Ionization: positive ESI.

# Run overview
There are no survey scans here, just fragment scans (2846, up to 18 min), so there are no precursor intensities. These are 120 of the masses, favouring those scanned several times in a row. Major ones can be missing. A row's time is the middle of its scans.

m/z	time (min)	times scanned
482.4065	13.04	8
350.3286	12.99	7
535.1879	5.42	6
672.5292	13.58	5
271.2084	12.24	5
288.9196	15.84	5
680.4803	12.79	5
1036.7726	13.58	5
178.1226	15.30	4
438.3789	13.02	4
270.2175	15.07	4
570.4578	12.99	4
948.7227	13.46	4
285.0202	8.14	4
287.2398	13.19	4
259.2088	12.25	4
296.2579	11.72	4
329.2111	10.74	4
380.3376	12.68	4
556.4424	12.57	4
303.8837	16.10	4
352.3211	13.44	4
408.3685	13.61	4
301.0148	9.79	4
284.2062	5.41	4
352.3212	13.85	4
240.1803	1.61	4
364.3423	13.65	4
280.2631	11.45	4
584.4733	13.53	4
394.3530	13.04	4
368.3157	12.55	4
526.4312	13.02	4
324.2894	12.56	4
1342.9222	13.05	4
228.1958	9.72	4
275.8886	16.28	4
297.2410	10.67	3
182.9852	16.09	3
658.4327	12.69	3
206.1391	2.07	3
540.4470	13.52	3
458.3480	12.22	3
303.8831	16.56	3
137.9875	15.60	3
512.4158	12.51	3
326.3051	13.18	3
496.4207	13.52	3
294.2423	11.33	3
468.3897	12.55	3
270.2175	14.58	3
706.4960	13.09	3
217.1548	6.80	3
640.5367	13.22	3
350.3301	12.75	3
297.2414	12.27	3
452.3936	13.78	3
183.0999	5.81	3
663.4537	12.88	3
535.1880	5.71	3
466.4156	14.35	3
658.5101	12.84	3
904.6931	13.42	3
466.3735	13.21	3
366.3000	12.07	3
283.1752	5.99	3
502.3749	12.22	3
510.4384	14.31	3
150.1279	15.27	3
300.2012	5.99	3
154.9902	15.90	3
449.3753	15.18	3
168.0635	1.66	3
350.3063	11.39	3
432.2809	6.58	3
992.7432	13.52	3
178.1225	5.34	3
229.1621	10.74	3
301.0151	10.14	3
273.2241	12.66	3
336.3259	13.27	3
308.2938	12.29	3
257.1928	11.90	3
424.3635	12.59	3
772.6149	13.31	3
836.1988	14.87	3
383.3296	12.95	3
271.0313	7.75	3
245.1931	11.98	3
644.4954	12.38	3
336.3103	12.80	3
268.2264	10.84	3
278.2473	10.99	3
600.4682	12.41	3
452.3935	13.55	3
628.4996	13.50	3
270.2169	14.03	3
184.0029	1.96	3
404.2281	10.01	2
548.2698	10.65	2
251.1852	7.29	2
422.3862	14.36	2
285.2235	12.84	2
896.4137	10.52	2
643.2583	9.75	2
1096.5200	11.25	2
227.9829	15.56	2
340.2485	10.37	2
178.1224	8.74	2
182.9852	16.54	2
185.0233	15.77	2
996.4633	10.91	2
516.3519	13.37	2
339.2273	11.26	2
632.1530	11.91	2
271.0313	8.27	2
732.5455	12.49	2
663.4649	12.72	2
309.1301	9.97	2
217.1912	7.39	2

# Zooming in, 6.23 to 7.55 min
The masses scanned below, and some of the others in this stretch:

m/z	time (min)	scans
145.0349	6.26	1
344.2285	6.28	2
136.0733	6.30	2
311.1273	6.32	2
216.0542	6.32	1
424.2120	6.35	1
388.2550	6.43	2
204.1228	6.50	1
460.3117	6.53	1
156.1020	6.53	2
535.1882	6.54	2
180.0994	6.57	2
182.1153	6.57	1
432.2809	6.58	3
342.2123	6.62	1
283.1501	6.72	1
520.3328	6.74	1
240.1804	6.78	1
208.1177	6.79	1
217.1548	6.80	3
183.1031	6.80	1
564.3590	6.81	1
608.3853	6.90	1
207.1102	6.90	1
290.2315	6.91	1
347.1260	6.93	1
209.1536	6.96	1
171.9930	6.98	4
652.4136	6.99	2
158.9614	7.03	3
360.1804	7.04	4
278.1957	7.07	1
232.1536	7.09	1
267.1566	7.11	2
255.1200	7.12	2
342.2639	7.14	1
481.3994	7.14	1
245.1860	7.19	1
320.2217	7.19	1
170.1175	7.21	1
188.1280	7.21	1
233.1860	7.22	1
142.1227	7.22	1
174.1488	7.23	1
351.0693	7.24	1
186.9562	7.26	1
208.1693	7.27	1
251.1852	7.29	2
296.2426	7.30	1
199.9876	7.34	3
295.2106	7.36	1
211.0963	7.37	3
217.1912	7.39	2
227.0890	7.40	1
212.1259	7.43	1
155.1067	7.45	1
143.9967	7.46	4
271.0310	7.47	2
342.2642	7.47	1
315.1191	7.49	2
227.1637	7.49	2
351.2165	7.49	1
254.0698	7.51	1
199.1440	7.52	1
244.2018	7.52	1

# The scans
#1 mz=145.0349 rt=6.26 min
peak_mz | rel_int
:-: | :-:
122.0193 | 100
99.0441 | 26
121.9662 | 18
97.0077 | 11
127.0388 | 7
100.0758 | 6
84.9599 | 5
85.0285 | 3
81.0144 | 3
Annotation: No annotation.

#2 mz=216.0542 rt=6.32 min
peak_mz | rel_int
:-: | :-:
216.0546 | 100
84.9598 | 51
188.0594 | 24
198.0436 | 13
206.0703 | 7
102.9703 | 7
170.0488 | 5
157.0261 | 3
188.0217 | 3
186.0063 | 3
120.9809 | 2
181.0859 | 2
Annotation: Likely calcium adduct ion: CaC8H13N2ONa+.

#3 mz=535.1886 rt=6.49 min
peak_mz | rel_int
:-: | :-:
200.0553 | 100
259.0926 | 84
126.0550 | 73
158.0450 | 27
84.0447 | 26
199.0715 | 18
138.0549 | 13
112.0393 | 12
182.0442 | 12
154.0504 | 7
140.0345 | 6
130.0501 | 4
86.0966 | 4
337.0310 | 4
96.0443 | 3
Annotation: Tentatively CC(=O)NC1C(O)OC(C(=O)O)C(OC2OC(C(=O)O)C(O)C(NC(C)=O)C2NC(C)=O)C1NC(C)=O or a related isomer (C20H30N4O13, [M+H]+).
Peak assignments:
  84.0447: C4H6NO+
  112.0393: C5H6NO2+
  126.0550: C6H8NO2+
  130.0501: C5H8NO3+
  138.0549: C7H8NO2+
  140.0345: C6H6NO3+
  154.0504: C7H8NO3+
  158.0450: C6H8NO4+
  182.0442: C8H8NO4+
  199.0715: C8H11N2O4+
  200.0553: C8H10NO5+
  259.0926: C10H15N2O6+
Structure candidates for C20H30N4O13 [M+H]+, most likely first:
  CC(=O)NC1C(O)OC(C(=O)O)C(OC2OC(C(=O)O)C(O)C(NC(C)=O)C2NC(C)=O)C1NC(C)=O, p=44%
  other, p=56%

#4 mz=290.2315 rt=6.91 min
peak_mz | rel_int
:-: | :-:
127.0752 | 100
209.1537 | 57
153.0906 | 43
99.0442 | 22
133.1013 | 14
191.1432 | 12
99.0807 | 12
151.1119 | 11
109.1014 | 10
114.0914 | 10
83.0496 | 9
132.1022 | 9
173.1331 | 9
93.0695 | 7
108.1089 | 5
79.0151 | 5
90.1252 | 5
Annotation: Tentative composition C15H32NO4+.
Peak assignments:
  83.0496: C5H7O+
  93.0695: C7H9+
  99.0442: C5H7O2+
  99.0807: C6H11O+ loss of C9H21NO3
  109.1014: C8H13+
  127.0752: C7H11O2+
  133.1013: C10H13+
  151.1119: C10H15O+
  153.0906: C9H13O2+
  173.1331: C13H17+
  191.1432: C13H19O+
  209.1537: C13H21O2+

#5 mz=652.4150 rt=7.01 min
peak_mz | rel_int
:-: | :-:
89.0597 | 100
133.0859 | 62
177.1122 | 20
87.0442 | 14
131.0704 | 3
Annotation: [M+NH4]+ of C28H58O15, probably HO-PEG14-OH, OCCOCCOCCOCCOCCOCCOCCOCCOCCOCCOCCOCCOCCOCCO.
Peak assignments:
  87.0442: C4H7O2+
  89.0597: C4H9O2+ (*CCOCCO)
  133.0859: C6H13O3+ (*CCOCCOCCO)
  177.1122: C8H17O4+ (*CCOCCOCCOCCO)
Structure candidates for C28H58O15 [M+NH4]+, most likely first:
  HO-PEG14-OH, OCCOCCOCCOCCOCCOCCOCCOCCOCCOCCOCCOCCOCCOCCO, p=85%
  other, p=15%

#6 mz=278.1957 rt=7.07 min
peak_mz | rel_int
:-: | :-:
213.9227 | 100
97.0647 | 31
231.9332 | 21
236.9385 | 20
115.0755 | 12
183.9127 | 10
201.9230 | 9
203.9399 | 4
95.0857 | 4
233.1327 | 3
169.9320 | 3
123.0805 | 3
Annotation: Tentative composition C13H28NO5+. Another ion of the same compound would help confirm this. Some main peaks are unassigned, so the spectrum may be mixed.

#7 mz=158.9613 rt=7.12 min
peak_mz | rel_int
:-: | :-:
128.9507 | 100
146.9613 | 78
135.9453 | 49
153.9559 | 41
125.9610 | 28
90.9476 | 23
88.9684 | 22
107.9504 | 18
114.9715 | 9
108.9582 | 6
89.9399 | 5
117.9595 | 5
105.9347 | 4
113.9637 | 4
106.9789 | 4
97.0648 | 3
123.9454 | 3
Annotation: Reads as salt cluster ion.

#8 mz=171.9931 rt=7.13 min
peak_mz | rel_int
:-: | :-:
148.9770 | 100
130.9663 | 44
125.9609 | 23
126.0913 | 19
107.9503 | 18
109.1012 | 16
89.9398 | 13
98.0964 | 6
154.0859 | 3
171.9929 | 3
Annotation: Reads as inorganic or metal-containing ion.

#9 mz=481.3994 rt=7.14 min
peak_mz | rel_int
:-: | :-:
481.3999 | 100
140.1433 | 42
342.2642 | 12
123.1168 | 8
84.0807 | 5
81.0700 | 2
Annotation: [M+H]+ of C28H52N2O4, probably Bis(2,2,6,6-tetramethyl-4-piperidyl)sebacate, CC1(C)CC(OC(=O)CCCCCCCCC(=O)OC2CC(C)(C)NC(C)(C)C2)CC(C)(C)N1. Likely class: Fatty Acyls.
Peak assignments:
  81.0700: C6H9+
  84.0807: C5H10N+ tetrahydropyridinium (piperidine type)
  123.1168: C9H15+
  140.1433: C9H18N+ (*C1CC(C)(C)NC(C)(C)C1)
  342.2642: C19H36NO4+ (*OC(=O)CCCCCCCCC(=O)OC1CC(C)(C)NC(C)(C)C1)
  481.3999: precursor
Structure candidates for C28H52N2O4 [M+H]+, most likely first:
  Bis(2,2,6,6-tetramethyl-4-piperidyl)sebacate, CC1(C)CC(OC(=O)CCCCCCCCC(=O)OC2CC(C)(C)NC(C)(C)C2)CC(C)(C)N1, p=81%
  other, p=19%

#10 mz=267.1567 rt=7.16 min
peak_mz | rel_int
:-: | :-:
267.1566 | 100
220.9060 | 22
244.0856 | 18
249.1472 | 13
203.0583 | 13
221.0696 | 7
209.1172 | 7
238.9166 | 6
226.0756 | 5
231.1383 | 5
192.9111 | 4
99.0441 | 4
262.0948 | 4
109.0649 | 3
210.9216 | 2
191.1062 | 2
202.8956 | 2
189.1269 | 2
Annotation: Ion formula C13H24NaO4+; adduct and structure open. A better scan would help confirm this.

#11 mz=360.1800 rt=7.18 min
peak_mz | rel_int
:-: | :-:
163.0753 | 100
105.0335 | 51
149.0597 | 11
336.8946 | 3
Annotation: Tentative composition C20H26NO5+.
Peak assignments:
  105.0335: C7H5O+
  149.0597: C9H9O2+
  163.0753: C10H11O2+ loss of C10H15NO3
Structure candidates for C20H22O5 [M+NH4]+, most likely first:
  Di(propylene glycol) dibenzoate, CC(COCC(C)OC(=O)c1ccccc1)OC(=O)c1ccccc1, p=29%
  2-(2-benzoyloxypropoxy)propyl benzoate, CC(COC(=O)c1ccccc1)OCC(C)OC(=O)c1ccccc1, p=19%
  2-(1-benzoyloxypropan-2-yloxy)propyl benzoate, CC(COC(=O)c1ccccc1)OC(C)COC(=O)c1ccccc1, p=6%
  3-(3-benzoyloxypropoxy)propyl benzoate, O=C(OCCCOCCCOC(=O)c1ccccc1)c1ccccc1, p=4%
  other, p=42%

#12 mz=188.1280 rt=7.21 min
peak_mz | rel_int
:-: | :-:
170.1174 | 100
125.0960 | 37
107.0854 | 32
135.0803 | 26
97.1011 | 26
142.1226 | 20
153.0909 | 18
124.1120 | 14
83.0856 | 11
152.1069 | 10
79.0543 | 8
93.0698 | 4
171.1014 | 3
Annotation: C9H18NO3+; most likely C9H17NO3 as [M+H]+. No structure assigned.
Peak assignments:
  79.0543: C6H7+
  83.0856: C6H11+ loss of C3H7NO3
  93.0698: C7H9+
  97.1011: C7H13+ loss of C2H5NO3
  107.0854: C8H11+
  124.1120: C8H14N+ loss of CH2O2 + H2O
  125.0960: C8H13O+ loss of CH5NO2
  135.0803: C9H11O+ loss of 2 H2O + NH3
  142.1226: C8H16NO+ loss of CH2O2
  152.1069: C9H14NO+ loss of 2 H2O
  153.0909: C9H13O2+ loss of H2O + NH3
  170.1174: C9H16NO2+ loss of H2O
Structure candidates for C9H17NO3 [M+H]+, most likely first:
  9-amino-9-oxononanoic acid, NC(=O)CCCCCCCC(=O)O, p=33%
  8-amino-7-oxononanoic acid, CC(N)C(=O)CCCCCC(=O)O, p=7%
  8-amino-2-methyl-8-oxooctanoic acid, CC(CCCCCC(N)=O)C(=O)O, p=5%
  other, p=55%

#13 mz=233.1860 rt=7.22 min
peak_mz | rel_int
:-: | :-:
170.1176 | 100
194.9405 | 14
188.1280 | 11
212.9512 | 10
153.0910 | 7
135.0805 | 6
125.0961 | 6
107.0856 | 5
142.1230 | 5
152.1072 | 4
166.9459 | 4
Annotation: C11H25N2O3+; most likely C11H21NO3 as [M+NH4]+. No structure assigned.
Peak assignments:
  107.0856: C8H11+
  125.0961: C8H13O+
  142.1230: C8H16NO+ loss of C3H9NO2
  170.1176: C9H16NO2+
  188.1280: C9H18NO3+ loss of C2H7N
Structure candidates for C11H21NO3 [M+NH4]+, most likely first:
  CN(C)C(=O)CCCCCCCC(=O)O (in silico), p=8%
  ethyl 9-amino-9-oxononanoate, CCOC(=O)CCCCCCCC(N)=O, p=6%
  other, p=86%

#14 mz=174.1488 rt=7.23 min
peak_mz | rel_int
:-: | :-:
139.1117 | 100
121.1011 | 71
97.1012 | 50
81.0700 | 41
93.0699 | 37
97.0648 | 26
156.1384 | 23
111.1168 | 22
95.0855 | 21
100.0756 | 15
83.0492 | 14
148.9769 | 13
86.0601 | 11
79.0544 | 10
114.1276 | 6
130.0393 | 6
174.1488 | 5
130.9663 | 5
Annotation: Ion formula C9H20NO2+; adduct and structure open.
Peak assignments:
  79.0544: C6H7+
  81.0700: C6H9+
  83.0492: C5H7O+
  86.0601: C4H8NO+ loss of C5H12O
  93.0699: C7H9+
  95.0855: C7H11+
  97.0648: C6H9O+
  97.1012: C7H13+ loss of C2H7NO2
  100.0756: C5H10NO+ loss of C4H10O
  111.1168: C8H15+ loss of CH5NO2
  114.1276: C7H16N+ loss of C2H4O2
  121.1011: C9H13+ loss of 2 H2O + NH3
  139.1117: C9H15O+ loss of H2O + NH3
  156.1384: C9H18NO+ loss of H2O
  174.1488: precursor

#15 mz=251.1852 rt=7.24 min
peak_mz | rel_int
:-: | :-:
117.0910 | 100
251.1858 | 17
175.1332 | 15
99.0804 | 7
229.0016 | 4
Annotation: C12H27O5+; most likely C12H26O5 as [M+H]+. No structure assigned.
Peak assignments:
  99.0804: C6H11O+
  117.0910: C6H13O2+ loss of C6H14O3
  175.1332: C9H19O3+ loss of C3H8O2
  251.1858: precursor
Structure candidates for C12H26O5 [M+H]+, most likely first:
  CC(O)COCC(C)OC(C)COCC(C)O, p=29%
  Tetrapropylene glycol, CC(O)COC(C)COC(C)COC(C)CO, p=18%
  CC(O)COC(C)COCC(C)OCC(C)O, p=17%
  1-[2-[2-(2-hydroxypropoxy)propoxy]propoxy]propan-2-ol, CC(O)COCC(C)OCC(C)OCC(C)O, p=9%
  3-[3-[3-(3-hydroxypropoxy)propoxy]propoxy]propan-1-ol, OCCCOCCCOCCCOCCCO, p=9%
  other, p=18%

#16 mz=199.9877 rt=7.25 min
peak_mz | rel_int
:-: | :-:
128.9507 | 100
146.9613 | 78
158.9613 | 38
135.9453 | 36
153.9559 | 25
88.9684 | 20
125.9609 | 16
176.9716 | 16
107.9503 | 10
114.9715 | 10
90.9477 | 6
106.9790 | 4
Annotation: Reads as inorganic or metal-containing ion.

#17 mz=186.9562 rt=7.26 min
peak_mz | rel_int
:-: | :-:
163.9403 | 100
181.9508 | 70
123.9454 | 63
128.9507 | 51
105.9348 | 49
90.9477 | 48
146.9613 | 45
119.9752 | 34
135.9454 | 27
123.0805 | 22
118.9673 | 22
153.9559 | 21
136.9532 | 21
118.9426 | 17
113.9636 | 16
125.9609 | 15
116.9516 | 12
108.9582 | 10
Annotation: Reads as inorganic or metal-containing ion.

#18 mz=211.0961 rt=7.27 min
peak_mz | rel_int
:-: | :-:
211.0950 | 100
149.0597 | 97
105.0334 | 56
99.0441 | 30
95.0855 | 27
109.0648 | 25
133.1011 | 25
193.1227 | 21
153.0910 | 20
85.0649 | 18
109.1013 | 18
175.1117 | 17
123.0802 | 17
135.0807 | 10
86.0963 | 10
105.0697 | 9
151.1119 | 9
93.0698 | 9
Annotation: Ion formula C11H15O4+; adduct and structure open.
Peak assignments:
  85.0649: C5H9O+ loss of C6H6O3
  93.0698: C7H9+ loss of C4H6O4
  95.0855: C7H11+ loss of C4H4O4
  99.0441: C5H7O2+ loss of C6H8O2
  105.0334: C7H5O+ loss of C4H10O3
  105.0697: C8H9+ loss of C3H6O4
  109.0648: C7H9O+ loss of C4H6O3
  109.1013: C8H13+ loss of C3H2O4
  123.0802: C8H11O+ loss of C3H4O3
  133.1011: C10H13+ loss of CH2O4
  135.0807: C9H11O+ loss of C2H4O3
  149.0597: C9H9O2+ loss of C2H6O2
  153.0910: C9H13O2+ loss of C2H2O2
  211.0950: precursor

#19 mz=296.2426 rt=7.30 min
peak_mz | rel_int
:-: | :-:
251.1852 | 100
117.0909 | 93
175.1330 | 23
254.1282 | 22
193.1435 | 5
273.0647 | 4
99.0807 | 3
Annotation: [M+NH4]+ of C14H30O5; best candidate, uncertain: CCOCC(C)OCC(C)OCC(C)OCC(C)O. Likely class: Organooxygen compounds.
Peak assignments:
  117.0909: C6H13O2+
  193.1435: C9H21O4+ loss of C5H13NO
  251.1852: C12H27O5+ loss of C2H7N
Structure candidates for C14H30O5 [M+NH4]+, most likely first:
  CCOCC(C)OCC(C)OCC(C)OCC(C)O, p=62%
  2-[2-[2-(2-ethoxypropoxy)propoxy]propoxy]propan-1-ol, CCOC(C)COC(C)COC(C)COC(C)CO, p=6%
  other, p=32%

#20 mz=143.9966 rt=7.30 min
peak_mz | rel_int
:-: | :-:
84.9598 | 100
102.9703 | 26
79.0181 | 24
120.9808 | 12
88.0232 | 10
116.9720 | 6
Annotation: Likely calcium adduct ion: CaC3H6NO3+.

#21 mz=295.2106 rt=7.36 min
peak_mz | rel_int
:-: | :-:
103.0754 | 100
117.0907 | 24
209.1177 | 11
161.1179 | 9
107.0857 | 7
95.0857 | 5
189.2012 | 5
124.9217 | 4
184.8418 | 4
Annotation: C14H31O6+; most likely C14H30O6 as [M+H]+. No structure assigned.
Peak assignments:
  95.0857: C7H11+
  103.0754: C5H11O2+ loss of C9H20O4
  107.0857: C8H11+
  117.0907: C6H13O2+ loss of C8H18O4
  161.1179: C8H17O3+ loss of C6H14O3
Structure candidates for C14H30O6 [M+H]+, most likely first:
  CC(O)COC(C)COC(C)COC(C)COCCO (in silico), p=14%
  CC(O)COCC(C)OCCOC(C)COCC(C)O, p=3%
  other, p=83%

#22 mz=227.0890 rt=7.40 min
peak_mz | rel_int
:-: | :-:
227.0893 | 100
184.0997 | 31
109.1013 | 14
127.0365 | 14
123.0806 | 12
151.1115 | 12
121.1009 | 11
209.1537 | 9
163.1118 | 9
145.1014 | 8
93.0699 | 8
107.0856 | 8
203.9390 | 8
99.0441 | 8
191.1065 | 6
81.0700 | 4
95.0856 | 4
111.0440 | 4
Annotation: Tentative composition C9H16NaO5+. The call may need more than this one scan.
Peak assignments:
  81.0700: C6H9+ loss of C3H7NaO5
  93.0699: C7H9+
  95.0856: C7H11+ loss of C2H5NaO5
  99.0441: C5H7O2+ loss of C4H9NaO3
  107.0856: C8H11+
  109.1013: C8H13+ loss of CH3NaO5
  111.0440: C6H7O2+
  123.0806: C8H11O+
  127.0365: C4H8NaO3+ loss of C5H8O2
  227.0893: precursor

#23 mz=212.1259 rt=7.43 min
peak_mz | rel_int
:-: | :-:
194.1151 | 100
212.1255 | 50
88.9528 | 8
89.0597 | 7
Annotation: Tentative composition C9H19NNaO3+.
Peak assignments:
  89.0597: C4H9O2+ loss of C5H10NNaO
  194.1151: C9H17NNaO2+ loss of H2O
  212.1255: precursor

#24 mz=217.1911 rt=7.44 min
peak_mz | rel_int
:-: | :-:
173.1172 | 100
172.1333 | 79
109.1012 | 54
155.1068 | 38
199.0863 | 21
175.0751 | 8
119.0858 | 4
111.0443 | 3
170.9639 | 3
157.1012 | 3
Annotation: The ion at 109.1012 would be the monomer if this is a proton-bound dimer. Precursor loses C2H7N to 172.1333. Small ions: 172.1333 C9H18NO2+, 109.1012 C8H13+.

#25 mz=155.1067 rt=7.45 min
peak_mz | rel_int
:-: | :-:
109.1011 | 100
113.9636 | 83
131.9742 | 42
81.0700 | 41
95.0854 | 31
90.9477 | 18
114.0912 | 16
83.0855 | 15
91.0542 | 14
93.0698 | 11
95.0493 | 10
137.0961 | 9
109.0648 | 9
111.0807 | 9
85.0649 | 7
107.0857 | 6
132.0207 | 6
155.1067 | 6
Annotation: C9H15O2+; most likely C9H14O2 as [M+H]+. No structure assigned.
Peak assignments:
  81.0700: C6H9+ loss of C3H6O2
  83.0855: C6H11+ loss of C3H4O2
  85.0649: C5H9O+ loss of C4H6O
  91.0542: C7H7+
  93.0698: C7H9+ loss of C2H6O2
  95.0493: C6H7O+ loss of C3H8O
  95.0854: C7H11+ loss of C2H4O2
  107.0857: C8H11+ loss of CH4O2
  109.0648: C7H9O+ loss of C2H6O
  109.1011: C8H13+ loss of CH2O2
  111.0807: C7H11O+ loss of C2H4O
  137.0961: C9H13O+ loss of H2O
  155.1067: precursor
Structure candidates for C9H14O2 [M+H]+, most likely first:
  4-Oxo-2-nonenal, CCCCCC(=O)C=CC=O, p=6%
  5-pentyl-3H-furan-2-one, CCCCCC1=CCC(=O)O1, p=6%
  2-propan-2-ylcyclohexane-1,4-dione, CC(C)C1CC(=O)CCC1=O, p=3%
  other, p=85%

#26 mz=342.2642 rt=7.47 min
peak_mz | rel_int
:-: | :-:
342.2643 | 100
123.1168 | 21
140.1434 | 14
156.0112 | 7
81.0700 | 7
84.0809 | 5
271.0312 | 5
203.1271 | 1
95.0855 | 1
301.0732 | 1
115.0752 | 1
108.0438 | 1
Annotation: Ion formula C19H36NO4+; adduct and structure open. Likely class: Fatty Acyls.
Peak assignments:
  81.0700: C6H9+
  84.0809: C5H10N+
  95.0855: C7H11+
  115.0752: C6H11O2+
  123.1168: C9H15+
  140.1434: C9H18N+
  203.1271: C10H19O4+ loss of C9H17N
  342.2643: precursor

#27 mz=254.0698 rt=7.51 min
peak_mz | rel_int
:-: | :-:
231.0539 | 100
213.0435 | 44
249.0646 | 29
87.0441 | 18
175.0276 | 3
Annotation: Reads as metal adduct ion.

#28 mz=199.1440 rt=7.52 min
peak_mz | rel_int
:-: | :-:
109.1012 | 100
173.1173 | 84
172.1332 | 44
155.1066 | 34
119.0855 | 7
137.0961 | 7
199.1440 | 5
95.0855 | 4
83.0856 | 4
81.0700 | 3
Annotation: Ion formula C10H19N2O2+; adduct and structure open.
Peak assignments:
  95.0855: C7H11+ loss of C3H8N2O2
  109.1012: C8H13+ loss of C2H6N2O2
  119.0855: C9H11+
  137.0961: C9H13O+ loss of CH6N2O
  155.1066: C9H15O2+ loss of CH4N2
  172.1332: C9H18NO2+ loss of HCN
  199.1440: precursor

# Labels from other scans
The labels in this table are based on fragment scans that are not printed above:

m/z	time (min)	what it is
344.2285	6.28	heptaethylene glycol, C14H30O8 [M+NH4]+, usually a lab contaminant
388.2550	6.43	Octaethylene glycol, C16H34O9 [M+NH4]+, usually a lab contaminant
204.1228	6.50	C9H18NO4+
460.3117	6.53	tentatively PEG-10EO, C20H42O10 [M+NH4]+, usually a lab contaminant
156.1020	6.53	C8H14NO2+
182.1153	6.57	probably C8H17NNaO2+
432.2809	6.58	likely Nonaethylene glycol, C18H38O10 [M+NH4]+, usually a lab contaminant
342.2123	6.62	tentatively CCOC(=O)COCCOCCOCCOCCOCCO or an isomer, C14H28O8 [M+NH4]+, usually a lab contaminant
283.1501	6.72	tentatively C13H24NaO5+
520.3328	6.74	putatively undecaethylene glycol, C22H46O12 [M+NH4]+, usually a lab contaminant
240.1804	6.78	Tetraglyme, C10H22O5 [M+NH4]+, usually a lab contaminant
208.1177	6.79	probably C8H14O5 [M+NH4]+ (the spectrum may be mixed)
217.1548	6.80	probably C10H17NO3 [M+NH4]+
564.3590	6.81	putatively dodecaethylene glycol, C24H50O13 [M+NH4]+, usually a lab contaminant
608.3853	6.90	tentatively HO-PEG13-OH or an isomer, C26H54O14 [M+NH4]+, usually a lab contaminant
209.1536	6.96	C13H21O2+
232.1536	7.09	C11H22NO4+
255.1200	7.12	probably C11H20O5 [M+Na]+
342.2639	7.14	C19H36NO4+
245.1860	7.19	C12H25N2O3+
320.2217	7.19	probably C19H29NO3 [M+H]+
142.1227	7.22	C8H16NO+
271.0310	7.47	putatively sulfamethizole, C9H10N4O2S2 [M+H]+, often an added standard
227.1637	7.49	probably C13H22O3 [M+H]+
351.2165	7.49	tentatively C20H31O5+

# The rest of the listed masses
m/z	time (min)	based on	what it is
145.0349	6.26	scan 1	unlabelled
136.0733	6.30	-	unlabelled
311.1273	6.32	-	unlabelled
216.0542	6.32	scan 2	probably a calcium adduct ion
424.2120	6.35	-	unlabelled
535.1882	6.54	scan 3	tentatively CC(=O)NC1C(O)OC(C(=O)O)C(OC2OC(C(=O)O)C(O)C(NC(C)=O)C2NC(C)=O)C1NC(C)=O or an isomer, C20H30N4O13 [M+H]+
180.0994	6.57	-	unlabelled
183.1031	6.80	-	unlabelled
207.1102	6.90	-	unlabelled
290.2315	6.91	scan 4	tentatively C15H32NO4+
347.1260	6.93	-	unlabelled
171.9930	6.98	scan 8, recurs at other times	probably an inorganic or metal-containing ion (perhaps background, or a peak's tail)
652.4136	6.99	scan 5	likely HO-PEG14-OH, C28H58O15 [M+NH4]+, usually a lab contaminant
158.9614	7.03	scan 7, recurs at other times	probably a salt cluster ion (perhaps background, or a peak's tail)
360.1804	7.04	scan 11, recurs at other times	tentatively C20H26NO5+ (perhaps background, or a peak's tail)
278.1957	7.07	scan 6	tentatively C13H28NO5+ (the spectrum may be mixed)
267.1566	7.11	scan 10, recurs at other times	probably C13H24NaO4+ (perhaps background, or a peak's tail)
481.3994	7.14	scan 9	likely Bis(2,2,6,6-tetramethyl-4-piperidyl)sebacate, C28H52N2O4 [M+H]+, usually a lab contaminant
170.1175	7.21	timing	probably [M+H-H2O]+ of the molecule that gives 188.1280 (C9H17NO3)
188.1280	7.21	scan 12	probably C9H17NO3 [M+H]+
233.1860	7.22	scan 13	probably C11H21NO3 [M+NH4]+
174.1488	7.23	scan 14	C9H20NO2+
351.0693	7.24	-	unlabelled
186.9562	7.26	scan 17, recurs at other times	probably an inorganic or metal-containing ion (perhaps background, or a peak's tail)
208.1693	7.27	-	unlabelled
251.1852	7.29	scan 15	probably C12H26O5 [M+H]+
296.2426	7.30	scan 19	tentatively CCOCC(C)OCC(C)OCC(C)OCC(C)O, C14H30O5 [M+NH4]+, usually a lab contaminant
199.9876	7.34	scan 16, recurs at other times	probably an inorganic or metal-containing ion (perhaps background, or a peak's tail)
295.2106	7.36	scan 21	probably C14H30O6 [M+H]+
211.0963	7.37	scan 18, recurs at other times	C11H15O4+ (perhaps background, or a peak's tail)
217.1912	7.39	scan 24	unlabelled
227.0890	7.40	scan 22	tentatively C9H16NaO5+
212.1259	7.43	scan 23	tentatively C9H19NNaO3+
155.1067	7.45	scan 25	probably C9H14O2 [M+H]+
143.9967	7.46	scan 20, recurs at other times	probably a calcium adduct ion (perhaps background, or a peak's tail)
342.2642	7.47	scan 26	C19H36NO4+
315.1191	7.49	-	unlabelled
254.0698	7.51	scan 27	probably a metal adduct ion
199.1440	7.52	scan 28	C10H19N2O2+
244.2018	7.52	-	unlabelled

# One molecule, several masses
- At 7.21 min, 2 masses probably come from one molecule, C9H17NO3: 188.1280 [M+H]+ and 170.1175 [M+H-H2O]+.